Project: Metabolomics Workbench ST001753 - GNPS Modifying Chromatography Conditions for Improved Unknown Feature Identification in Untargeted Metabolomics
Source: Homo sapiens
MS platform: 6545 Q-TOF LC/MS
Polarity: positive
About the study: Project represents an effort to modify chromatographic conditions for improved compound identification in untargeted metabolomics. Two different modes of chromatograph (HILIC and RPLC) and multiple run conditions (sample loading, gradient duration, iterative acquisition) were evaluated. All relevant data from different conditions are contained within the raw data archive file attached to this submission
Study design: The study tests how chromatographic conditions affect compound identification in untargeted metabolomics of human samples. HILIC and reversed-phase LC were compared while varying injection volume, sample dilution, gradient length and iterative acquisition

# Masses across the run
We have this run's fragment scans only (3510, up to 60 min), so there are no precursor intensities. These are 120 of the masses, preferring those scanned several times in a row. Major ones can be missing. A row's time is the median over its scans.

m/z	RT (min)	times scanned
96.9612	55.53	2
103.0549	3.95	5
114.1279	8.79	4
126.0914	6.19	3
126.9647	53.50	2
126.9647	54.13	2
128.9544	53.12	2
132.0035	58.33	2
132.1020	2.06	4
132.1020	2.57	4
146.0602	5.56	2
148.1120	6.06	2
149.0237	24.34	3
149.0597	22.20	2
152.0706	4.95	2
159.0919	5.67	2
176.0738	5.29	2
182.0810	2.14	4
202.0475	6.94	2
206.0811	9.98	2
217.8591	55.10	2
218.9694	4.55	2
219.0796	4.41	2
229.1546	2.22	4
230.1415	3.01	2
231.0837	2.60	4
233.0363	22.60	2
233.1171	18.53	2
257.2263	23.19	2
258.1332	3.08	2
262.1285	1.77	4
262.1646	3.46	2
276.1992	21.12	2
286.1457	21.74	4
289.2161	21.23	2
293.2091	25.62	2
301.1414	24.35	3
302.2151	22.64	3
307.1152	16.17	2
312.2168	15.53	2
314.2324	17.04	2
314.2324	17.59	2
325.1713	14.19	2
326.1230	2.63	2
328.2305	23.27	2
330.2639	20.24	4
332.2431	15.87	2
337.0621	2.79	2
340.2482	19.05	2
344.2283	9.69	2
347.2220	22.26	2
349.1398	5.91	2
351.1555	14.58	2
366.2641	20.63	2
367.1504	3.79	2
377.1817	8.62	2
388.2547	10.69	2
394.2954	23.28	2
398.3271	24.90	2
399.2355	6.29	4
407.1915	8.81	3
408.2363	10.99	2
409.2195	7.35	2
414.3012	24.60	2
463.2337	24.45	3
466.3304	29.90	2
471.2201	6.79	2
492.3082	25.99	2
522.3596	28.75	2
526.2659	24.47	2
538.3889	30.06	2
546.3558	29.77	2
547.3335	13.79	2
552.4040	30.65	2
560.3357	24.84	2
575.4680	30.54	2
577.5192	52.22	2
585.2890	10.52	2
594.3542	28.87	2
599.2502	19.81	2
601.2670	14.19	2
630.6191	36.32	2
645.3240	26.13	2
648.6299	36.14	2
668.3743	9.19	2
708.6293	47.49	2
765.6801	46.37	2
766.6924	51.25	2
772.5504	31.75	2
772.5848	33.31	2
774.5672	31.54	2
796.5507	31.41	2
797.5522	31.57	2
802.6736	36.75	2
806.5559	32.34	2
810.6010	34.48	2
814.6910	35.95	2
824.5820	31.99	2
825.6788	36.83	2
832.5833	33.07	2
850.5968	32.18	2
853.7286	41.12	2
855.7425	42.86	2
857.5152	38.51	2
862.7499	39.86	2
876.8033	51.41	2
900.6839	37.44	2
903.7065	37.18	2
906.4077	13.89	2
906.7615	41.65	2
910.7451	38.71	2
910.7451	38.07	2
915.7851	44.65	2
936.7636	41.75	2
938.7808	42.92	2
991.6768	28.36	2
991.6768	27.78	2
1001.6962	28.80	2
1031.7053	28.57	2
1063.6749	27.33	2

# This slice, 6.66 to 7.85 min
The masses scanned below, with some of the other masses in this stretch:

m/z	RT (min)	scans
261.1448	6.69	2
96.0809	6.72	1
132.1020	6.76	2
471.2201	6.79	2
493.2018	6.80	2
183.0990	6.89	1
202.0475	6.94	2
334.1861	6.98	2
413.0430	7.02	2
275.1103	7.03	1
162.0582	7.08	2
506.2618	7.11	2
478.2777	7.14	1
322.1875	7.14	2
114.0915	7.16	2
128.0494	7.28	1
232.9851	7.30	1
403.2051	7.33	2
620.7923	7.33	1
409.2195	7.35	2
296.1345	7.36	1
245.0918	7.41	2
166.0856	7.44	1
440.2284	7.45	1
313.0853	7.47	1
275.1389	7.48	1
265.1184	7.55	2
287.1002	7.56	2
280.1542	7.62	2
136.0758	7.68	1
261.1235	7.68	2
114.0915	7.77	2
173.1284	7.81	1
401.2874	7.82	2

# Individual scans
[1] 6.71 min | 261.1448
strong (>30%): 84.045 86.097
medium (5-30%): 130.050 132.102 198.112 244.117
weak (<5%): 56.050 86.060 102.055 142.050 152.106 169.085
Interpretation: Tentatively 2-[[(4S)-4-amino-4-carboxybutanoyl]amino]hexanoic acid, CCCCC(NC(=O)CCC(N)C(=O)O)C(=O)O or a related isomer (C11H20N2O5, [M+H]+). Estimated probability 0.51. Class: Carboxylic acids and derivatives.
Peaks:
- 84.045: C4H6NO+
- 86.097: C5H12N+
- 130.050: C5H8NO3+
- 132.102: C6H14NO2+
- 142.050: C6H8NO3+
- 198.112: C10H16NO3+
- 244.117: C11H18NO5+

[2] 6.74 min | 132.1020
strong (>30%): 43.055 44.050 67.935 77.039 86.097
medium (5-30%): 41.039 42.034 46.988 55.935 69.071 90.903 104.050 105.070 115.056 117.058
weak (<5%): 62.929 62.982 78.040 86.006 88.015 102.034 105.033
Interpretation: [M+H]+ of C6H13NO2; probably Leucine, CC(C)CC(N)C(=O)O or a near isomer. Estimated probability 0.76. Class: Carboxylic acids and derivatives.
Peaks:
- 41.039: C3H5+
- 42.034: C2H4N+
- 43.055: C3H7+
- 44.050: C2H6N+
- 69.071: C5H9+
- 86.097: C5H12N+

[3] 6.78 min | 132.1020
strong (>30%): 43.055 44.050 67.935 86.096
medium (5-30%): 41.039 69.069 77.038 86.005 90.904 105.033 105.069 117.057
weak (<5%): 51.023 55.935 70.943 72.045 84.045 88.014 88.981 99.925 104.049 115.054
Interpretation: [M+H]+ of C6H13NO2; probably Leucine, CC(C)CC(N)C(=O)O or a near isomer. Estimated probability 0.76. Class: Carboxylic acids and derivatives.
Peaks:
- 41.039: C3H5+
- 43.055: C3H7+
- 44.050: C2H6N+
- 69.069: C5H9+
- 86.096: C5H12N+

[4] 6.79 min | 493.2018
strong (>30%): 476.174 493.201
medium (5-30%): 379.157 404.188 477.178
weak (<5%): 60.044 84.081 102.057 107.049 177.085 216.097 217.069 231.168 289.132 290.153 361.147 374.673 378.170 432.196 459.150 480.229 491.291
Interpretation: Likely formula C19H30N6O8 ([M+Na]+, ion C19H30N6NaO8+). Estimated probability 0.89. Class: Polypeptides. This ion alone may not settle the call.
Peaks:
- 60.044: C2H6NO+
- 84.081: C5H10N+
- 107.049: C7H7O+
- 216.097: C8H14N3O4+
- 404.188: C17H27N5NaO5+
- 476.174: C19H27N5NaO8+
- 493.201: C19H30N6NaO8+ precursor

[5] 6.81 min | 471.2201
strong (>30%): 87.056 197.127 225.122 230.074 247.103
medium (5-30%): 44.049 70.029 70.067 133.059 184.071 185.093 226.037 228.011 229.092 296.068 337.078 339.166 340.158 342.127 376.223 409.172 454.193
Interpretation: Comes out with scan 4, and the two masses fit one molecule, C19H30N6O8, as [M+Na]+ there and [M+H]+ here. That would make the ion C19H31N6O8+.
Peaks:
- 44.049: C2H6N+
- 70.029: C3H4NO+
- 87.056: C3H7N2O+
- 184.071: C7H10N3O3+
- 185.093: C8H13N2O3+
- 197.127: C10H17N2O2+
- 225.122: C11H17N2O3+
- 228.011: C6H4N4O6+•
- 247.103: C8H15N4O5+
- 337.078: C15H15NO8+•
- 339.166: C15H23N4O5+
- 376.223: C18H28N6O3+•
- 409.172: C18H25N4O7+
- 454.193: C19H28N5O8+

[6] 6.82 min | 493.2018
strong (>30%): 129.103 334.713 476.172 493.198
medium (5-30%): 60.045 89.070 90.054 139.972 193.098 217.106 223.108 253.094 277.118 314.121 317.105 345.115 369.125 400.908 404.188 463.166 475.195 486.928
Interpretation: Likely formula C19H30N6O8 ([M+Na]+, ion C19H30N6NaO8+). This ion alone may not settle the call. Estimated probability 0.81.
Peaks:
- 60.045: C2H6NO+
- 89.070: C3H9N2O+
- 90.054: C3H8NO2+
- 129.103: C6H13N2O+
- 317.105: C9H18N4NaO7+
- 369.125: C14H22N2NaO8+
- 404.188: C17H27N5NaO5+
- 463.166: C18H26N5NaO8+•
- 476.172: C19H27N5NaO8+
- 493.198: C19H30N6NaO8+ precursor

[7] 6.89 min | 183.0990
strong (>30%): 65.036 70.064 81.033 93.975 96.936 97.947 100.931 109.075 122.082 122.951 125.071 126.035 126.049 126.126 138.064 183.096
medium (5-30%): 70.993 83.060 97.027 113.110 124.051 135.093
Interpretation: Small ions: 122.082 C4H12NO3+, 109.075 C6H9N2+. No confident formula. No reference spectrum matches.

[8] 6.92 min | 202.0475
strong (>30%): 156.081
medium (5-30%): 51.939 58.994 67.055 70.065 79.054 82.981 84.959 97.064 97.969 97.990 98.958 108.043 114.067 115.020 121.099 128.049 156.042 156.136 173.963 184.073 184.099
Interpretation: Losses from the precursor: CH2O2 to 156.042. Small ions: 79.054 C6H7+. No confident formula. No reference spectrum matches.

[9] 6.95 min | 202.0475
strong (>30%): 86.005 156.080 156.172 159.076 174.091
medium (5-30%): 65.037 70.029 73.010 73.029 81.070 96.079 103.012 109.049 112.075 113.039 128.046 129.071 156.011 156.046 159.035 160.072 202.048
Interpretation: Losses from the precursor: C2H2O3 to 128.046. Small ions: 73.029 C3H5O2+, 70.029 C3H4NO+. No confident formula. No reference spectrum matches.

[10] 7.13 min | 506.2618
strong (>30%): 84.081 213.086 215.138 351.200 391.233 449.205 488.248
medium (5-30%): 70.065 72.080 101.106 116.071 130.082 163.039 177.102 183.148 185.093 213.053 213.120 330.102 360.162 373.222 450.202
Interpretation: Losses from the precursor: H2O to 488.248. Small ions: 116.071 C5H10NO2+, 84.081 C5H10N+, 72.080 C4H10N+, 70.065 C4H8N+. Commonly read as 84.081 (lysine or pipecolate immonium), 70.065 (proline immonium), though other structures fit. No confident formula. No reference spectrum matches.

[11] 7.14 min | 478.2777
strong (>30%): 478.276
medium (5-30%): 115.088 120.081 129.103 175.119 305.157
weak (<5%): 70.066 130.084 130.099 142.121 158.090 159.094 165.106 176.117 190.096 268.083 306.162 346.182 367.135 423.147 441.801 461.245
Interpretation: Ion formula probably C22H36N7O5+. Estimated probability 0.61.
Peaks:
- 70.066: C4H8N+
- 120.081: C8H10N+
- 129.103: C6H13N2O+
- 175.119: C6H15N4O2+
- 305.157: C10H21N6O5+
- 346.182: C12H24N7O5+
- 478.276: C22H36N7O5+ precursor
Possible structures for C22H35N7O5 [M+H]+ (probability):
- CC(C)C(NC(=O)CN)C(=O)NC(Cc1ccccc1)C(=O)NC(CCCN=C(N)N)C(=O)O: 0.07
- CC(C)C(NC(=O)CNC(=O)C(N)Cc1ccccc1)C(=O)NC(CCCNC(=N)N)C(=O)O (in silico): 0.03
- not listed: 0.90

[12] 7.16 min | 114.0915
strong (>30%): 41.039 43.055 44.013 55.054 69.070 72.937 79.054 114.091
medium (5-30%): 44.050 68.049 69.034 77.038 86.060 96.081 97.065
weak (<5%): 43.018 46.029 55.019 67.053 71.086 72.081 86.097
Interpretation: Composition C6H12NO+; not identified further. Estimated probability 1.00. Class: Lactams.
Peaks:
- 41.039: C3H5+
- 43.018: C2H3O+
- 43.055: C3H7+
- 44.013: CH2NO+
- 44.050: C2H6N+
- 46.029: CH4NO+
- 55.054: C4H7+
- 67.053: C5H7+
- 68.049: C4H6N+
- 69.034: C4H5O+
- 69.070: C5H9+
- 71.086: C5H11+
- 72.081: C4H10N+
- 79.054: C6H7+
- 86.060: C4H8NO+
- 96.081: C6H10N+
- 97.065: C6H9O+
- 114.091: C6H12NO+ precursor

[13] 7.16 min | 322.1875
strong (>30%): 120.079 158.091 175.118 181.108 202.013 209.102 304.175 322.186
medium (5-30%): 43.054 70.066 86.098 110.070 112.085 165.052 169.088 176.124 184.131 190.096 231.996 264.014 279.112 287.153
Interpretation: Tentatively N=C(N)NCCCC(NC(=O)C(N)Cc1ccccc1)C(=O)O or a related isomer (C15H23N5O3, [M+H]+).

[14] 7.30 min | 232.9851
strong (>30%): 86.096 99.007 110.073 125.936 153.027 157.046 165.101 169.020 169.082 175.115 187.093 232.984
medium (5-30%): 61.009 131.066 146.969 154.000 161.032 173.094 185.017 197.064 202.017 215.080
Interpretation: Losses from the precursor: SO3 to 153.027. Small ions: 99.007 C4H3O3+. No confident formula. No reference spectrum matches.

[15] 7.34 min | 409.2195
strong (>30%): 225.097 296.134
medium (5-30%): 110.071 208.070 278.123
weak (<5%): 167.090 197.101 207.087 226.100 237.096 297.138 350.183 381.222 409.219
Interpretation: Ion formula probably C18H29N6O5+. Estimated probability 0.54.
Peaks:
- 110.071: C5H8N3+
- 208.070: C9H10N3O3+
- 225.097: C9H13N4O3+
- 237.096: C10H13N4O3+
- 278.123: C12H16N5O3+
- 296.134: C12H18N5O4+
- 350.183: C16H24N5O4+
- 409.219: C18H29N6O5+ precursor

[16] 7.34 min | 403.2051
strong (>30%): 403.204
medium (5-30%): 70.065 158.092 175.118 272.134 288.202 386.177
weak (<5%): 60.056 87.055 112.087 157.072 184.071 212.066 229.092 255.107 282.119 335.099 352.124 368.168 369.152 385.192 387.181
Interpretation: Tentatively Asn-Asn-Arg, NC(=O)CC(N)C(=O)NC(CC(N)=O)C(=O)NC(CCCN=C(N)N)C(=O)O or a related isomer (C14H26N8O6, [M+H]+). Estimated probability 0.58. Class: Polypeptides.
Peaks:
- 70.065: C4H8N+
- 87.055: C3H7N2O+
- 112.087: C5H10N3+
- 157.072: C5H9N4O2+
- 158.092: C6H12N3O2+
- 175.118: C6H15N4O2+
- 184.071: C7H10N3O3+
- 212.066: C8H10N3O4+
- 229.092: C8H13N4O4+
- 282.119: C11H16N5O4+
- 288.202: C12H26N5O3+
- 368.168: C14H22N7O5+
- 385.192: C14H25N8O5+
- 386.177: C14H24N7O6+
- 403.204: C14H27N8O6+ precursor

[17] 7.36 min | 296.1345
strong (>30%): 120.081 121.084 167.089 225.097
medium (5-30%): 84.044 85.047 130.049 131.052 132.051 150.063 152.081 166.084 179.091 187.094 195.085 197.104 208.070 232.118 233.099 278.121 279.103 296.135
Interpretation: Small ions: 130.049 C5H8NO3+, 84.044 C4H6NO+. Commonly read as 84.044 (glutamate or glutamine fragment), though other structures fit. No confident formula. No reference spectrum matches.

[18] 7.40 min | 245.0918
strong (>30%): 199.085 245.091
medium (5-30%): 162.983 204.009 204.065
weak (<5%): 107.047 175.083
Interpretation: Likely formula C13H12N2O3 ([M+H]+, ion C13H13N2O3+). Estimated probability 0.77.
Peaks:
- 199.085: C12H11N2O+
- 204.065: C11H10NO3+
- 245.091: C13H13N2O3+ precursor

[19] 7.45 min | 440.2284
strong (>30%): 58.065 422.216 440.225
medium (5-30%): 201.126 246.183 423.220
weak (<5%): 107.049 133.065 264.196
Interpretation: Tentatively CN(C)CC(c1ccc(OC2OC(C(=O)O)C(O)C(O)C2O)cc1)C1(O)CCCCC1 or a related isomer (C22H33NO8, [M+H]+). Estimated probability 0.53.
Peaks:
- 58.065: C3H8N+
- 201.126: C14H17O+
- 422.216: C22H32NO7+
- 440.225: C22H34NO8+ precursor
Possible structures for C22H33NO8 [M+H]+ (probability):
- CN(C)CC(c1ccc(OC2OC(C(=O)O)C(O)C(O)C2O)cc1)C1(O)CCCCC1: 0.40
- not listed: 0.60

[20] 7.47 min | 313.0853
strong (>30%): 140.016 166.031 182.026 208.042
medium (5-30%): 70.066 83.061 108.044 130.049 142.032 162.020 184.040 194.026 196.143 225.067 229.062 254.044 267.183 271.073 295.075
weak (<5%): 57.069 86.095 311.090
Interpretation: [M+H]+ of C13H16N2O5S, probably Acetaminophen mercapturate, CC(=O)Nc1ccc(O)c(SCC(NC(C)=O)C(=O)O)c1. Estimated probability 0.73. Class: Carboxylic acids and derivatives.
Peaks:
- 57.069: C4H9+
- 70.066: C4H8N+
- 83.061: C4H7N2+
- 108.044: C6H6NO+
- 130.049: C5H8NO3+ (*CC(NC(C)=O)C(=O)O)
- 140.016: C6H6NOS+
- 142.032: C6H8NOS+
- 166.031: C8H8NOS+
- 182.026: C8H8NO2S+ (*Sc1cc(NC(C)=O)ccc1O)
- 194.026: C9H8NO2S+
- 208.042: C10H10NO2S+
- 229.062: C9H13N2O3S+
- 271.073: C11H15N2O4S+
- 295.075: C13H15N2O4S+
Possible structures for C13H16N2O5S [M+H]+ (probability):
- Acetaminophen mercapturate, CC(=O)Nc1ccc(O)c(SCC(NC(C)=O)C(=O)O)c1: 0.73
- not listed: 0.27

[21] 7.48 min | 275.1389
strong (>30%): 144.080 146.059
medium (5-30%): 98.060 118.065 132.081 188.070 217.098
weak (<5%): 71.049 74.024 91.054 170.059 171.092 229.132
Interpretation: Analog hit: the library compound | CC(C)C(NC(=O)CNC(Cc1c[nH]c2ccccc12)C(=O)O)C(=O)O | [M+H]+ | delta -87.0320 | -C3H5NO2. Ion C15H19N2O3+, neutral C15H18N2O3. The link is tentative.
Peaks:
- 71.049: C4H7O+
- 98.060: C5H8NO+
- 118.065: C8H8N+
- 132.081: C9H10N+
- 144.080: C10H10N+
- 146.059: C9H8NO+
- 170.059: C11H8NO+
- 171.092: C11H11N2+
- 188.070: C11H10NO2+
- 217.098: C12H13N2O2+

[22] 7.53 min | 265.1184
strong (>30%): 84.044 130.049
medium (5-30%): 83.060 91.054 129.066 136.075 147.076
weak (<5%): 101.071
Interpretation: Phenylacetylglutamine, C13H16N2O4, [M+H]+, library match (level 2). SMILES N=C(O)CCC(N=C(O)Cc1ccccc1)C(=O)O.
Peaks:
- 83.060: C4H7N2+
- 84.044: C4H6NO+
- 91.054: C7H7+ benzyl/tropylium
- 101.071: C4H9N2O+
- 129.066: C5H9N2O2+
- 130.049: C5H8NO3+ (*C(CCC(=N)O)C(=O)O)
- 136.075: C8H10NO+ (*N=C(O)Cc1ccccc1)
- 147.076: C5H11N2O3+

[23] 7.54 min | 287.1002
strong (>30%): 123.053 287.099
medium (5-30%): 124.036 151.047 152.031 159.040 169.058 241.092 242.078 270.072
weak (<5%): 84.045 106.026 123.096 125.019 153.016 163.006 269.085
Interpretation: Elutes with scan 22, and the two masses fit one molecule, C13H16N2O4, as [M+H]+ there and [M+Na]+ here. Putatively Phenylacetylglutamine (C13H16N2O4, [M+Na]+): N=C(O)CCC(N=C(O)Cc1ccccc1)C(=O)O.
Peaks:
- 123.053: C4H8N2NaO+
- 151.047: C5H8N2NaO2+
- 152.031: C5H7NNaO3+
- 169.058: C5H10N2NaO3+
- 270.072: C13H13NNaO4+
- 287.099: C13H16N2NaO4+ precursor

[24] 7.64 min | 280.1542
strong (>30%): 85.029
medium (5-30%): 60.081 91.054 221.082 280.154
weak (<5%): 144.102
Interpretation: [M]+, C15H22NO4, c1ccc(CC(=O)OC(CC(=O)O)C[N+](C)(C)C)cc1, Phenylacetyl-carnitine [level 2].
Peaks:
- 60.081: C3H10N+ protonated trimethylamine
- 85.029: C4H5O2+ acylcarnitine marker
- 91.054: C7H7+ benzyl/tropylium
- 144.102: C7H14NO2+
- 221.082: C12H13O4+ (*CC(CC(=O)O)OC(=O)Cc1ccccc1)
- 280.154: C15H22NO4+ precursor

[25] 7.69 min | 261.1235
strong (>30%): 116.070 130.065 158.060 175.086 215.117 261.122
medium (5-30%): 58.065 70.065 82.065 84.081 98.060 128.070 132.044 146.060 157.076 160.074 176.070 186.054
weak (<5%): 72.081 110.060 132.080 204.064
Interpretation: Composition C14H17N2O3+; not identified further. Estimated probability 0.91. Class: Carboxylic acids and derivatives.
Peaks:
- 58.065: C3H8N+
- 70.065: C4H8N+
- 82.065: C5H8N+
- 84.081: C5H10N+
- 98.060: C5H8NO+
- 116.070: C5H10NO2+
- 128.070: C6H10NO2+
- 130.065: C9H8N+
- 132.044: C8H6NO+
- 132.080: C9H10N+
- 146.060: C9H8NO+
- 157.076: C10H9N2+
- 158.060: C10H8NO+
- 160.074: C10H10NO+
- 175.086: C10H11N2O+
- 176.070: C10H10NO2+
- 186.054: C11H8NO2+
- 204.064: C11H10NO3+
- 215.117: C13H15N2O+
- 261.122: C14H17N2O3+ precursor

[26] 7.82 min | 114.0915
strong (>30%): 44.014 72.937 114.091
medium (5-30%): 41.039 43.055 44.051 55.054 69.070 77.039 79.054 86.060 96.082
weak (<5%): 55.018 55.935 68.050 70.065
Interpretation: [M+H]+ of C6H11NO; best candidate, uncertain: Caprolactam, OC1=NCCCCC1.

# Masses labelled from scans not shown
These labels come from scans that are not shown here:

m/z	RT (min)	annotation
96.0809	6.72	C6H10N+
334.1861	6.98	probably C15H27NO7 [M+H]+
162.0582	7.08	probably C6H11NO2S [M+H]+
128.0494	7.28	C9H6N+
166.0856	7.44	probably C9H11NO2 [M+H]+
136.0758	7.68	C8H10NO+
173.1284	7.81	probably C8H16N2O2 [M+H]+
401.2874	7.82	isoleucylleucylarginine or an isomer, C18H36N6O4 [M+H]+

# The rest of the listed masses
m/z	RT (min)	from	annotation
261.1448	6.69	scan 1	tentatively 2-[[(4S)-4-amino-4-carboxybutanoyl]amino]hexanoic acid or an isomer, C11H20N2O5 [M+H]+
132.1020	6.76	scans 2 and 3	likely Leucine or an isomer, C6H13NO2 [M+H]+
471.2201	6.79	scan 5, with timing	probably [M+H]+ of the molecule that gives 493.2018 (C19H30N6O8)
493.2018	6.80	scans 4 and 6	probably C19H30N6O8 [M+Na]+
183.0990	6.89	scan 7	unknown
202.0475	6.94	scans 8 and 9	unknown
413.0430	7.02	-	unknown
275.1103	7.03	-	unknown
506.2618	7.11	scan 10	unknown
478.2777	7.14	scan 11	tentatively C22H36N7O5+
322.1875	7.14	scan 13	tentatively N=C(N)NCCCC(NC(=O)C(N)Cc1ccccc1)C(=O)O or an isomer, C15H23N5O3 [M+H]+
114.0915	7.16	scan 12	C6H12NO+
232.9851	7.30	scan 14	unknown
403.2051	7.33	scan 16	tentatively Asn-Asn-Arg or an isomer, C14H26N8O6 [M+H]+
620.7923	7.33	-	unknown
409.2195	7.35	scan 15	tentatively C18H29N6O5+
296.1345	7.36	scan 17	unknown
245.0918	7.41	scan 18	probably C13H12N2O3 [M+H]+
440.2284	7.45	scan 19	tentatively CN(C)CC(c1ccc(OC2OC(C(=O)O)C(O)C(O)C2O)cc1)C1(O)CCCCC1 or an isomer, C22H33NO8 [M+H]+
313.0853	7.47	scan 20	likely Acetaminophen mercapturate, C13H16N2O5S [M+H]+
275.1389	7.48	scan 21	probably C15H18N2O3 [M+H]+
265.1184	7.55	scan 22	putatively Phenylacetylglutamine, C13H16N2O4 [M+H]+
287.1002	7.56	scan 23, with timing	probably [M+Na]+ of the molecule that gives 265.1184 (putatively Phenylacetylglutamine)
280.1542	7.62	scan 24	putatively Phenylacetyl-carnitine, C15H22NO4 [M]+
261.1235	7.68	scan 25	C14H17N2O3+
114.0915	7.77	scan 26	tentatively Caprolactam, C6H11NO [M+H]+, usually a lab contaminant

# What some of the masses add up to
- At 6.80 min, 2 masses probably come from one molecule, C19H30N6O8: 493.2018 [M+Na]+ and 471.2201 [M+H]+.
- At 7.55 min, 2 masses probably come from one molecule, putatively Phenylacetylglutamine (C13H16N2O4): 265.1184 [M+H]+ and 287.1002 [M+Na]+.